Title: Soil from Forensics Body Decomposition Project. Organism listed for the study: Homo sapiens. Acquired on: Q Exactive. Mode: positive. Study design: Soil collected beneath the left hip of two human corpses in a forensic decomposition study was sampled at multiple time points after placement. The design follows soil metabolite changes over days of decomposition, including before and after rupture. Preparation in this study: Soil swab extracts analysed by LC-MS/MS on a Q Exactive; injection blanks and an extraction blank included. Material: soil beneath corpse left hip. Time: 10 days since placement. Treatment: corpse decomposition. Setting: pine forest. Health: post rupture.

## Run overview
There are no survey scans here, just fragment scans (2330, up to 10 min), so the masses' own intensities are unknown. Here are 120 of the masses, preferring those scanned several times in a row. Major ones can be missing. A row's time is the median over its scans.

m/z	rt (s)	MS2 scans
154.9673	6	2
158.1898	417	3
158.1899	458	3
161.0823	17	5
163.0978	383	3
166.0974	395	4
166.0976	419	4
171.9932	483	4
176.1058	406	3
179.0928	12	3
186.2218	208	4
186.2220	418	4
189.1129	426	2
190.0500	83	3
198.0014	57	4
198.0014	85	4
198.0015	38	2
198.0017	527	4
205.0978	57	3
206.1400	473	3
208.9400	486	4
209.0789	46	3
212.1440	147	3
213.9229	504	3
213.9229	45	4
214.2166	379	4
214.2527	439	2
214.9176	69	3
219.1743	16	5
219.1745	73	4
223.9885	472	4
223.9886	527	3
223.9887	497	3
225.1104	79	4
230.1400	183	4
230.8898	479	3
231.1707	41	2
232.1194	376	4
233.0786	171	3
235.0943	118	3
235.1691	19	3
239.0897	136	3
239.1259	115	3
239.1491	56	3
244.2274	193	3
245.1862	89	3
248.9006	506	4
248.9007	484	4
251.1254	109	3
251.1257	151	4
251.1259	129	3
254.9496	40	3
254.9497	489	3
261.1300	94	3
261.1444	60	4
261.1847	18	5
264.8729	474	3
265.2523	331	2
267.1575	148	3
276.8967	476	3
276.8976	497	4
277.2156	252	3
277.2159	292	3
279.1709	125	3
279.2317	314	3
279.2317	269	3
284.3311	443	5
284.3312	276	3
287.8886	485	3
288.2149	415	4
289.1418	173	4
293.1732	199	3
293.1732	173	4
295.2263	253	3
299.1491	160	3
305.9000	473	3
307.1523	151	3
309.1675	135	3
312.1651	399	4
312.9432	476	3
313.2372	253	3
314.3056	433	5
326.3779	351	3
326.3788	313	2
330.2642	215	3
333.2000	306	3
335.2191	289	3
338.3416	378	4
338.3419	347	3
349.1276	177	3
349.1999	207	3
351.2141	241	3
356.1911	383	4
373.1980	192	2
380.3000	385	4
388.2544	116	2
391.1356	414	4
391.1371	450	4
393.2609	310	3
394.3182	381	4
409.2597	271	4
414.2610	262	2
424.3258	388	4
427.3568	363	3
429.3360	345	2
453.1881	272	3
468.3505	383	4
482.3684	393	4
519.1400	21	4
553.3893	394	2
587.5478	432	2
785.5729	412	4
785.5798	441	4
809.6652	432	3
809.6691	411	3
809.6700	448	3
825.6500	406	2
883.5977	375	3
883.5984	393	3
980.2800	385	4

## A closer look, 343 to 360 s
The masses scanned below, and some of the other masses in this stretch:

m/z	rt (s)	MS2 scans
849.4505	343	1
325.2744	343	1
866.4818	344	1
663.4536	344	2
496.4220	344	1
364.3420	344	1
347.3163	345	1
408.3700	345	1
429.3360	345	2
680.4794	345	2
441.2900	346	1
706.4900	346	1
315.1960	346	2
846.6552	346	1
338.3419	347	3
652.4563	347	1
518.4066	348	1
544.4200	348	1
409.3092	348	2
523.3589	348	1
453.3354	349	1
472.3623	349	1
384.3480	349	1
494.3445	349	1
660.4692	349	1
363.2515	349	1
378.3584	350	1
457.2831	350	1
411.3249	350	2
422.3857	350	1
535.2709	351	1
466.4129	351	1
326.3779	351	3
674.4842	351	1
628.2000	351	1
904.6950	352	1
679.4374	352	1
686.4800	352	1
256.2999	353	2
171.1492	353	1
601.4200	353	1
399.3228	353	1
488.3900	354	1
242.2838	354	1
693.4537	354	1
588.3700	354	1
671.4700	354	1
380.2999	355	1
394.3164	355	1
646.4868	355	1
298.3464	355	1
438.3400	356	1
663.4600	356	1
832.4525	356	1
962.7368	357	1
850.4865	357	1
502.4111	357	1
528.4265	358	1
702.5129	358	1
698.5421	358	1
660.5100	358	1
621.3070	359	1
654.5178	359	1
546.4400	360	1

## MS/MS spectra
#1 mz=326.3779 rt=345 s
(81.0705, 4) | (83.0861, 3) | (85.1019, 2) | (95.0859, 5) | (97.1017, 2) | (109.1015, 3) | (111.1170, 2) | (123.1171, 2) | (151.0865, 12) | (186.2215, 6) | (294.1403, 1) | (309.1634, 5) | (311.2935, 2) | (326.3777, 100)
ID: Ion formula probably C22H48N+.

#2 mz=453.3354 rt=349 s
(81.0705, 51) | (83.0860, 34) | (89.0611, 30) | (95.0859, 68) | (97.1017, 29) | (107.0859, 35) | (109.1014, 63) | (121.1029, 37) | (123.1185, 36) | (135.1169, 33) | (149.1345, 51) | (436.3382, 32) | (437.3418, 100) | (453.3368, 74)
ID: The ion is C30H45O3+.

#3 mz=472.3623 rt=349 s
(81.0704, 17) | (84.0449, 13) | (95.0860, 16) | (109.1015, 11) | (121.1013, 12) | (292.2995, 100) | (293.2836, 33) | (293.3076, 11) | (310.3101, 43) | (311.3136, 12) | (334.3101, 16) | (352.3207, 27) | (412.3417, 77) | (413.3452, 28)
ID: Fragment formulas: 412.3417 C24H46NO4+, 352.3207 C22H42NO2+, 310.3101 C20H40NO+, 293.2836 C20H37O+, 292.2995 C20H38N+, 81.0704 C6H9+. C26H50NO6+; most likely C26H49NO6 as [M+H]+. No structure assigned. Confidence 0.92. Likely class: Carboxylic acids and derivatives.

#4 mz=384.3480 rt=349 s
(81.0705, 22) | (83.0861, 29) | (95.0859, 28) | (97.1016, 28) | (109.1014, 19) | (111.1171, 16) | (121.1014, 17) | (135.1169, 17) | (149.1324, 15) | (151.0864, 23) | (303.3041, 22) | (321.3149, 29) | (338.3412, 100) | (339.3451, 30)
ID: Assigned ions: 338.3412 C22H44NO+, 321.3149 C22H41O+, 83.0861 C6H11+. C23H46NO3+; most likely C23H45NO3 as [M+H]+. No structure assigned. Confidence 0.95.

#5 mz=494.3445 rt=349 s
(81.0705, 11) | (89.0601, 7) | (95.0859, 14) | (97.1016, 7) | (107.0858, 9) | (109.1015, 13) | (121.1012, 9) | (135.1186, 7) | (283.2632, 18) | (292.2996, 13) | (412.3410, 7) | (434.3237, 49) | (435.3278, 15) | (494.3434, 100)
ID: Elutes with scan 3, and together they fit one molecule, C26H49NO6, as [M+H]+ there and [M+Na]+ here. That would make the ion C26H49NNaO6+.

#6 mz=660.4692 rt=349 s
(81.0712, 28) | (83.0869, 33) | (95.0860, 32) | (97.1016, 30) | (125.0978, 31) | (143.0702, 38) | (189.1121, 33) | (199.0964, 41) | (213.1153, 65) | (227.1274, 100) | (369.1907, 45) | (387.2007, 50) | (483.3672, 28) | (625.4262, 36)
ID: Assigned ions: 387.2007 C19H31O8+, 227.1274 C12H19O4+, 199.0964 C10H15O4+, 143.0702 C7H11O3+. The ion is C35H66NO10+. Confidence 1.00.

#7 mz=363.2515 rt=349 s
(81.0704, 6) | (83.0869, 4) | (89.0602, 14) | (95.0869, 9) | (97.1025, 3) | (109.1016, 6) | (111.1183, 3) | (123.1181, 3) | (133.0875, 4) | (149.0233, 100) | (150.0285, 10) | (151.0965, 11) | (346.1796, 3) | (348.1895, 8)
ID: C22H35O4+; most likely C22H34O4 as [M+H]+. No structure assigned. Confidence 0.92.
Chance of each structure for C22H34O4 [M+H]+: Diisoheptyl phthalate, CC(C)CCCCOC(=O)c1ccccc1C(=O)OCCCCC(C)C: 0.08; Diheptyl phthalate, CCCCCCCOC(=O)c1ccccc1C(=O)OCCCCCCC: 0.05; not listed: 0.87

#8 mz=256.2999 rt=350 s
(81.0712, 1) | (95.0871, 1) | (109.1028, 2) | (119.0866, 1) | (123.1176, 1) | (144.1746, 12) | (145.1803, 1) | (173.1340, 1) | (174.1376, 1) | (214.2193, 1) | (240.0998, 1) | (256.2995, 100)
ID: The ion is C17H38N+. This scan alone may not settle the call. Confidence 0.97.

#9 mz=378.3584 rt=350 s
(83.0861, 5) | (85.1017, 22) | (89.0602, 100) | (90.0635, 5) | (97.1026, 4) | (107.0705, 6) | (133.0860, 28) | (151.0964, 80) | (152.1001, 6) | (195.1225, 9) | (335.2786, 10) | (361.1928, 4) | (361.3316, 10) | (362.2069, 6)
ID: [M+NH4]+ of C21H44O4; a weak lead is 2-[2-(2-pentadecoxyethoxy)ethoxy]ethanol, CCCCCCCCCCCCCCCOCCOCCOCCO or something close to it. Confidence 0.64. Likely class: Organooxygen compounds.

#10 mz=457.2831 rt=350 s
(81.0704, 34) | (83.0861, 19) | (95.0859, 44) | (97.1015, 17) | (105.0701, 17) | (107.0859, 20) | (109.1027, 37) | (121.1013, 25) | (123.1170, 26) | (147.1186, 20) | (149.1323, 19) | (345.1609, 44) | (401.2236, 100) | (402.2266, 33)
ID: Small ions: 123.1170 C9H15+, 121.1013 C9H13+, 107.0859 C8H11+, 95.0859 C7H11+, 81.0704 C6H9+. No formula scored well. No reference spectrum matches.

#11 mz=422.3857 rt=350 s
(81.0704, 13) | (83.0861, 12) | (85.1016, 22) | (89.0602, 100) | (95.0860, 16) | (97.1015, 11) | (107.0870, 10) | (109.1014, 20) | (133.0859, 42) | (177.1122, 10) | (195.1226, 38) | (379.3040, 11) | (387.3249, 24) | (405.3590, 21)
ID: Mass differences fit NH3 to 405.3590. C23H52NO5+; most likely C23H48O5 as [M+NH4]+. No structure assigned. This scan alone may not settle the call. Confidence 0.75.
Chance of each structure for C23H48O5 [M+NH4]+: 2-[2-[2-(2-pentadecoxyethoxy)ethoxy]ethoxy]ethanol, CCCCCCCCCCCCCCCOCCOCCOCCOCCO: 0.27; not listed: 0.73

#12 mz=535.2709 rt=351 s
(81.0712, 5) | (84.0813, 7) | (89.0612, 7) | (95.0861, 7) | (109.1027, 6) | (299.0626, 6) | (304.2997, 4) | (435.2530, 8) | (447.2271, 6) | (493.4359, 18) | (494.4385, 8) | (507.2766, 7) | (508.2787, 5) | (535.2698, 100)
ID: Mass differences fit CO to 507.2766. Small ions: 95.0861 C7H11+, 84.0813 C5H10N+. Commonly read as 84.0813 (lysine or pipecolate immonium), though other structures fit. No formula scored well. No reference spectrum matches.

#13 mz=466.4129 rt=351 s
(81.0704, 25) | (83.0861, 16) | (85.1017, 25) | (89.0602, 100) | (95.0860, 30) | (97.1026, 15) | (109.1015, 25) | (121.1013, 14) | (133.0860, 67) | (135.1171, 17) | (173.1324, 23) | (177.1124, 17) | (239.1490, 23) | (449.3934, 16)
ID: Assigned ions: 109.1015 C8H13+, 95.0860 C7H11+. [M+NH4]+ of C25H52O6; a weak lead is CCCCCCCCCCCCCCCOCCOCCOCCOCCOCCO or something close to it. Confidence 0.52.
Chance of each structure for C25H52O6 [M+NH4]+: CCCCCCCCCCCCCCCOCCOCCOCCOCCOCCO: 0.34; not listed: 0.66

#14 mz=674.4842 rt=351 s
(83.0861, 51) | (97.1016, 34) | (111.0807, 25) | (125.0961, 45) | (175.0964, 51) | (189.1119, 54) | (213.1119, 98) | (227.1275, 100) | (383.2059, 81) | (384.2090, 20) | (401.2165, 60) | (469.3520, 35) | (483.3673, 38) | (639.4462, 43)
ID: Mass differences fit H2O + NH3 to 639.4462. Ion formula probably C36H68NO10+.

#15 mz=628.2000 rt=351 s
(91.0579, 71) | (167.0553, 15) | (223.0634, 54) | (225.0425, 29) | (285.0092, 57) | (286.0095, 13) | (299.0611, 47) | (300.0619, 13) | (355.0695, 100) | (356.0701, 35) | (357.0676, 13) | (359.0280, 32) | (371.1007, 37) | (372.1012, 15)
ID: Likely siloxane background ion. Confidence 0.95.

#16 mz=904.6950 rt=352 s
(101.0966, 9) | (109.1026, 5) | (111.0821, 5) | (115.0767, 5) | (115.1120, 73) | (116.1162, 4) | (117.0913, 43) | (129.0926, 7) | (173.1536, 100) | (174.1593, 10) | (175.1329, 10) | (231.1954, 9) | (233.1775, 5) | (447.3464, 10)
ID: Fragments: 447.3464 C28H47O4+, 173.1536 C10H21O2+, 117.0913 C6H13O2+, 115.1120 C7H15O+. Ion formula probably C46H98NO15+. Confidence 0.66.
Chance of each structure for C46H94O15 [M+NH4]+: CCCCOCC(C)OCC(C)OCC(C)OCC(C)OCC(C)OCC(C)OCC(C)OCC(C)OCC(C)OCC(C)OCC(C)OCC(C)OCC(C)OCC(C)O: 0.43; CCCCOC(C)COC(C)COC(C)COC(C)COC(C)COC(C)COC(C)COC(C)COC(C)COC(C)COC(C)COC(C)COC(C)COC(C)CO: 0.09; not listed: 0.48

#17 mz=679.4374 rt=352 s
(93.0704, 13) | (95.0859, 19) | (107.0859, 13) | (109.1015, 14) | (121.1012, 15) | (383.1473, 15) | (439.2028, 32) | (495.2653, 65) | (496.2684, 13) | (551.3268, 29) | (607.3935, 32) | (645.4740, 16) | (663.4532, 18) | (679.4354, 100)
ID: The ion is C36H64NaO10+. This ion alone may not settle the call.

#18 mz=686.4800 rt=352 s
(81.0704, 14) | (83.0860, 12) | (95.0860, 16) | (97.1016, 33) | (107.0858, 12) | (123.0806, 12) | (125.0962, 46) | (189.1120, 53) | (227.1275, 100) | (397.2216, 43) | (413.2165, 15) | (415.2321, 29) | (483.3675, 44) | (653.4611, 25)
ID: Ion formula probably C37H68NO10+.

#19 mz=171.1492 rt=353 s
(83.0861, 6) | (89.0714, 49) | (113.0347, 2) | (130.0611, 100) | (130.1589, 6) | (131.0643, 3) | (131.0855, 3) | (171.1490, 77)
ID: C9H19N2O+; most likely C9H18N2O as [M+H]+. No structure assigned.

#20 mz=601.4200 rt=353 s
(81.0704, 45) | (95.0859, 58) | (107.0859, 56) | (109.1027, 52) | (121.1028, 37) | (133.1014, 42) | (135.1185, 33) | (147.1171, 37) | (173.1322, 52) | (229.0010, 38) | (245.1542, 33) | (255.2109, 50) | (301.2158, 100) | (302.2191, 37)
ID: Fragment formulas: 301.2158 C20H29O2+, 255.2109 C19H27+, 173.1322 C13H17+, 107.0859 C8H11+, 95.0859 C7H11+, 81.0704 C6H9+. The ion is C40H57O4+.

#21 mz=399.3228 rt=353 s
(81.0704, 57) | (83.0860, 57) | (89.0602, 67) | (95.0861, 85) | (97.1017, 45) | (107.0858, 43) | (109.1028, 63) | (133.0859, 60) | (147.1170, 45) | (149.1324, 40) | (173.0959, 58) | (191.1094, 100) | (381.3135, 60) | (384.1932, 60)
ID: Mass differences fit H2O to 381.3135. Ion formula probably C27H43O2+. This scan alone may not settle the call.

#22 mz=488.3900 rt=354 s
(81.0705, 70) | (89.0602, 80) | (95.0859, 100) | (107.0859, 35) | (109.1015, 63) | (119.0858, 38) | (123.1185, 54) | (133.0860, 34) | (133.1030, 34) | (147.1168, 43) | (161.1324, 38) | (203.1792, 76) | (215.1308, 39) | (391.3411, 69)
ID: Ion formula probably C25H55NNaO6+. This ion alone may not settle the call. Confidence 0.75.

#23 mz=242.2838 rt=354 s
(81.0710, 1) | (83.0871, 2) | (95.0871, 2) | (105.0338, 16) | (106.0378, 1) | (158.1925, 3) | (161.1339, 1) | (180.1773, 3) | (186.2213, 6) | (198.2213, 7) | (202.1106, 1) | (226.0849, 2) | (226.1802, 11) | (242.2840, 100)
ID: Mass differences fit C4H8 to 186.2213. Ion formula probably C16H36N+. This scan alone may not settle the call.

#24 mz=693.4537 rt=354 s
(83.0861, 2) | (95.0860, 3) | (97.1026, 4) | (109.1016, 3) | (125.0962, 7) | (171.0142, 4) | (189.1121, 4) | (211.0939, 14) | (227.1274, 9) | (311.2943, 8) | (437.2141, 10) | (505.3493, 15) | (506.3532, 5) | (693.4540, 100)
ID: Ion formula probably C37H66NaO10+.

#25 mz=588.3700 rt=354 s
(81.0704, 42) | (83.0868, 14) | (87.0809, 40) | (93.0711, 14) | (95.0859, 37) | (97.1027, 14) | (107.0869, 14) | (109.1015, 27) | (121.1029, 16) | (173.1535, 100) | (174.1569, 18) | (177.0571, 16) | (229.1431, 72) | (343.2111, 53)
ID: Small ions: 109.1015 C8H13+, 95.0859 C7H11+, 87.0809 C5H11O+, 81.0704 C6H9+. No formula scored well. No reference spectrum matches.

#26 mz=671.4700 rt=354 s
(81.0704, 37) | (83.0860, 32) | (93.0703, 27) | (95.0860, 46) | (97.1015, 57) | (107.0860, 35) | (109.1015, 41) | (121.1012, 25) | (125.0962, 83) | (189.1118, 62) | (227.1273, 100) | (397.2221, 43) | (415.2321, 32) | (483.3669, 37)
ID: Small ions: 109.1015 C8H13+, 107.0860 C8H11+, 97.1015 C7H13+, 95.0860 C7H11+, 81.0704 C6H9+. Ranked ion formulas (unconfirmed): C37H67O10+, score 0.15; C35H68NaO10+, score 0.13. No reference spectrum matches.

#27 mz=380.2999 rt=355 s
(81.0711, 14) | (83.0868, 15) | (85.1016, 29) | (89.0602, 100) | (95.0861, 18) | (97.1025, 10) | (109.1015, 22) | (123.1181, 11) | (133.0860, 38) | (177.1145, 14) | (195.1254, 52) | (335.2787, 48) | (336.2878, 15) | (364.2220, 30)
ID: Fragment formulas: 335.2787 C18H39O5+, 89.0602 C4H9O2+. The ion is C19H42NO6+. Confidence 0.97.

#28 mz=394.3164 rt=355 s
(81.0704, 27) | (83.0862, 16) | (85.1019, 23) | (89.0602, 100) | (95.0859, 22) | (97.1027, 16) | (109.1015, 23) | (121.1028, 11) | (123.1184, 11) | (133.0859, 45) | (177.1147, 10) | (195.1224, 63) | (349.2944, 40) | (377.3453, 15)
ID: Mass differences fit CH3NO to 349.2944. C20H44NO6+; most likely C20H40O6 as [M+NH4]+. No structure assigned. This scan alone may not settle the call. Confidence 0.72.

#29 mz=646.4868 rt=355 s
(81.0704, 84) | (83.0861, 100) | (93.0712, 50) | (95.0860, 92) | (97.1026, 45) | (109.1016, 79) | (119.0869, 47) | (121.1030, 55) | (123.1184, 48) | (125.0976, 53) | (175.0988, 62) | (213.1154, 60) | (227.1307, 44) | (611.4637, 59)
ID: Small ions: 109.1016 C8H13+, 95.0860 C7H11+, 83.0861 C6H11+, 81.0704 C6H9+. No formula scored well. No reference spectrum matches.

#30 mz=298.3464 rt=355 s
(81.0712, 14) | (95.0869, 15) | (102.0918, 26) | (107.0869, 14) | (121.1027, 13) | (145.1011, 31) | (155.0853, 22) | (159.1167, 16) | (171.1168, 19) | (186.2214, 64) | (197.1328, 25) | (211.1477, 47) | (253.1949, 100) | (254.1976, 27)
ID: No formula scored well. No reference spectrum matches.

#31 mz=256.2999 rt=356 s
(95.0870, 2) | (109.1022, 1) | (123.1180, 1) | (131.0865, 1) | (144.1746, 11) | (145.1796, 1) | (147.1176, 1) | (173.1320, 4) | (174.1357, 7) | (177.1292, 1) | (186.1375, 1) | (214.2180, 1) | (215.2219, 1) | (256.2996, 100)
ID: The ion is C17H38N+.

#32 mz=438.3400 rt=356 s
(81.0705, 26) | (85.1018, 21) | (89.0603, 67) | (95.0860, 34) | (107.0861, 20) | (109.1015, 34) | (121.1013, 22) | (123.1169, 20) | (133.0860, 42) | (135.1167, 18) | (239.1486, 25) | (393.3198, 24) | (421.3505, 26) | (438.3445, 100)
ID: Mass differences fit CH3NO to 393.3198. Small ions: 121.1013 C9H13+, 109.1015 C8H13+, 95.0860 C7H11+, 89.0603 C4H9O2+, 81.0705 C6H9+. Commonly read as 89.0603 (polyethylene glycol unit), though other structures fit. Ranked ion formulas (unconfirmed): C22H48NO7+, score 0.22. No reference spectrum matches.

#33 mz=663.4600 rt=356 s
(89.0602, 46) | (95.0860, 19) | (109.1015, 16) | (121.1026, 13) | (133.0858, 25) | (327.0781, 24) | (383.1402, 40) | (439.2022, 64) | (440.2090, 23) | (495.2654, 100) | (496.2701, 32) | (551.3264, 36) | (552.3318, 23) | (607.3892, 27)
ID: Small ions: 109.1015 C8H13+, 95.0860 C7H11+, 89.0602 C4H9O2+. Commonly read as 89.0602 (polyethylene glycol unit), though other structures fit. No formula scored well. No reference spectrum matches.

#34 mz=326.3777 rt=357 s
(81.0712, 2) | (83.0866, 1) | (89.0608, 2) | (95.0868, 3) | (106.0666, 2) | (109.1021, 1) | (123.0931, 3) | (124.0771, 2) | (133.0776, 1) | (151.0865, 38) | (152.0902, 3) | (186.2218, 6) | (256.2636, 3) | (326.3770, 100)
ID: Ion formula probably C22H48N+.

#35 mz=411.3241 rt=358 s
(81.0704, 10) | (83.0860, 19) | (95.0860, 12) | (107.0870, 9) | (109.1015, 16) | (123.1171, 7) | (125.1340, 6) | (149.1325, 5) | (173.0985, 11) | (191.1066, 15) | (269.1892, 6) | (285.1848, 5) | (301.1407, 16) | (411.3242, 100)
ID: Ion formula probably C28H43O2+. This scan alone may not settle the call. Confidence 0.57.
Chance of each structure for C28H42O2 [M+H]+: C=C(C=CC(C)C1CCC2C3C(=O)C=C4CC(O)CCC4(C)C3CCC12C)C(C)C (in silico): 0.07; cyathisterone, CC(C)C(C)C=CC(C)C1CCC2C3=CC(=O)C4CC(=O)CCC4(C)C3CCC21C: 0.04; not listed: 0.89

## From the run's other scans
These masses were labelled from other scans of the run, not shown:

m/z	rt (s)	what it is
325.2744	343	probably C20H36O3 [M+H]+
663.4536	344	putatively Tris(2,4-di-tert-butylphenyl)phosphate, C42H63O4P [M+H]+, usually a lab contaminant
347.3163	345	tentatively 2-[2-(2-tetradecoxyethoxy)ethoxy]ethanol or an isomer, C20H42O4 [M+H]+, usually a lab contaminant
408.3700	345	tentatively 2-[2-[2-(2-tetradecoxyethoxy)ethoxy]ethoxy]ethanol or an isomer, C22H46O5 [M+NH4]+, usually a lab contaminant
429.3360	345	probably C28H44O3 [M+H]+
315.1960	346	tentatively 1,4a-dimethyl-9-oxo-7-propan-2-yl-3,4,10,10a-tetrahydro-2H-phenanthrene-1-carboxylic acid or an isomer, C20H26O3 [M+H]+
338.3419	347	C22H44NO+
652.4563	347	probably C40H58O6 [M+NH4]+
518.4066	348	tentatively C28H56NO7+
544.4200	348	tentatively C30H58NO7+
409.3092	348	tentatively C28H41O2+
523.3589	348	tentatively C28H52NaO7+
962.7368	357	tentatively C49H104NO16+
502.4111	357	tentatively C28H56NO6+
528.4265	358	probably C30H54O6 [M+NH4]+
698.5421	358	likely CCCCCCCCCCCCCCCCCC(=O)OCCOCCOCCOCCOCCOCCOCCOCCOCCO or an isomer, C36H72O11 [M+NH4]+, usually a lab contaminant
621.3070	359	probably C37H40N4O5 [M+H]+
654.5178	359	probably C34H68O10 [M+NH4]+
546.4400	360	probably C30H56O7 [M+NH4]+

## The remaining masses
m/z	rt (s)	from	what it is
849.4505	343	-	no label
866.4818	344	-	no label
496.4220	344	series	likely an ethoxylated polymer, in a series with steps of C2H4O
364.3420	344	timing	probably [M+NH4]+ of the molecule that gives 347.3163 (tentatively 2-[2-(2-tetradecoxyethoxy)ethoxy]ethanol or an isomer), usually a lab contaminant
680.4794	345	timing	probably [M+NH4]+ of the molecule that gives 663.4536 (putatively Tris(2,4-di-tert-butylphenyl)phosphate), usually a lab contaminant
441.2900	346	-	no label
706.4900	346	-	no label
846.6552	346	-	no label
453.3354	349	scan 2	probably C30H45O3+
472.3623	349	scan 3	probably C26H49NO6 [M+H]+
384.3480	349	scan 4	probably C23H45NO3 [M+H]+
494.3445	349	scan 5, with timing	probably [M+Na]+ of the molecule that gives 472.3623 (C26H49NO6)
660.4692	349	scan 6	C35H66NO10+
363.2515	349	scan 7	probably C22H34O4 [M+H]+
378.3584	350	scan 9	tentatively 2-[2-(2-pentadecoxyethoxy)ethoxy]ethanol or an isomer, C21H44O4 [M+NH4]+, usually a lab contaminant
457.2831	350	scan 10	no label
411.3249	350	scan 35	tentatively C28H43O2+
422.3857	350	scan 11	probably C23H48O5 [M+NH4]+
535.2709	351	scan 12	no label
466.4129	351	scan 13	tentatively CCCCCCCCCCCCCCCOCCOCCOCCOCCOCCO or an isomer, C25H52O6 [M+NH4]+, usually a lab contaminant
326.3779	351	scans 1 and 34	tentatively C22H48N+
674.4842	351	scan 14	tentatively C36H68NO10+
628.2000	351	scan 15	probably a siloxane background ion
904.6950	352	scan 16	tentatively C46H98NO15+
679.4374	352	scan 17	probably C36H64NaO10+
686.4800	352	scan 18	tentatively C37H68NO10+
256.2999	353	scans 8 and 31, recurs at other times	probably C17H38N+ (perhaps background, or a peak's tail)
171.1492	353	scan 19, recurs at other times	probably C9H18N2O [M+H]+ (perhaps background, or a peak's tail)
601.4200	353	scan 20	probably C40H57O4+
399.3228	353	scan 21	tentatively C27H43O2+
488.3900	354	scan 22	tentatively C25H55NNaO6+
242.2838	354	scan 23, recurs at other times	tentatively C16H36N+ (perhaps background, or a peak's tail)
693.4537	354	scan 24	tentatively C37H66NaO10+
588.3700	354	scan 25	no label
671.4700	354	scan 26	no label
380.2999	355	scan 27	C19H42NO6+
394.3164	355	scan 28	probably C20H40O6 [M+NH4]+
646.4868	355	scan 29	no label
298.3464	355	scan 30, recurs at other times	no label (perhaps background, or a peak's tail)
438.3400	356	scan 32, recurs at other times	no label (perhaps background, or a peak's tail)
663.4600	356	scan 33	no label
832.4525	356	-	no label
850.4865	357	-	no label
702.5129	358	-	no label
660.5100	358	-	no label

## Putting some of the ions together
- At 344 s, 2 masses probably come from one molecule, putatively Tris(2,4-di-tert-butylphenyl)phosphate (C42H63O4P), usually a lab contaminant: 663.4536 [M+H]+ and 680.4794 [M+NH4]+.
- At 345 s, 2 masses probably come from one molecule, tentatively 2-[2-(2-tetradecoxyethoxy)ethoxy]ethanol or an isomer (C20H42O4), usually a lab contaminant: 347.3163 [M+H]+ and 364.3420 [M+NH4]+.
- At 349 s, 2 masses probably come from one molecule, C26H49NO6: 472.3623 [M+H]+ and 494.3445 [M+Na]+.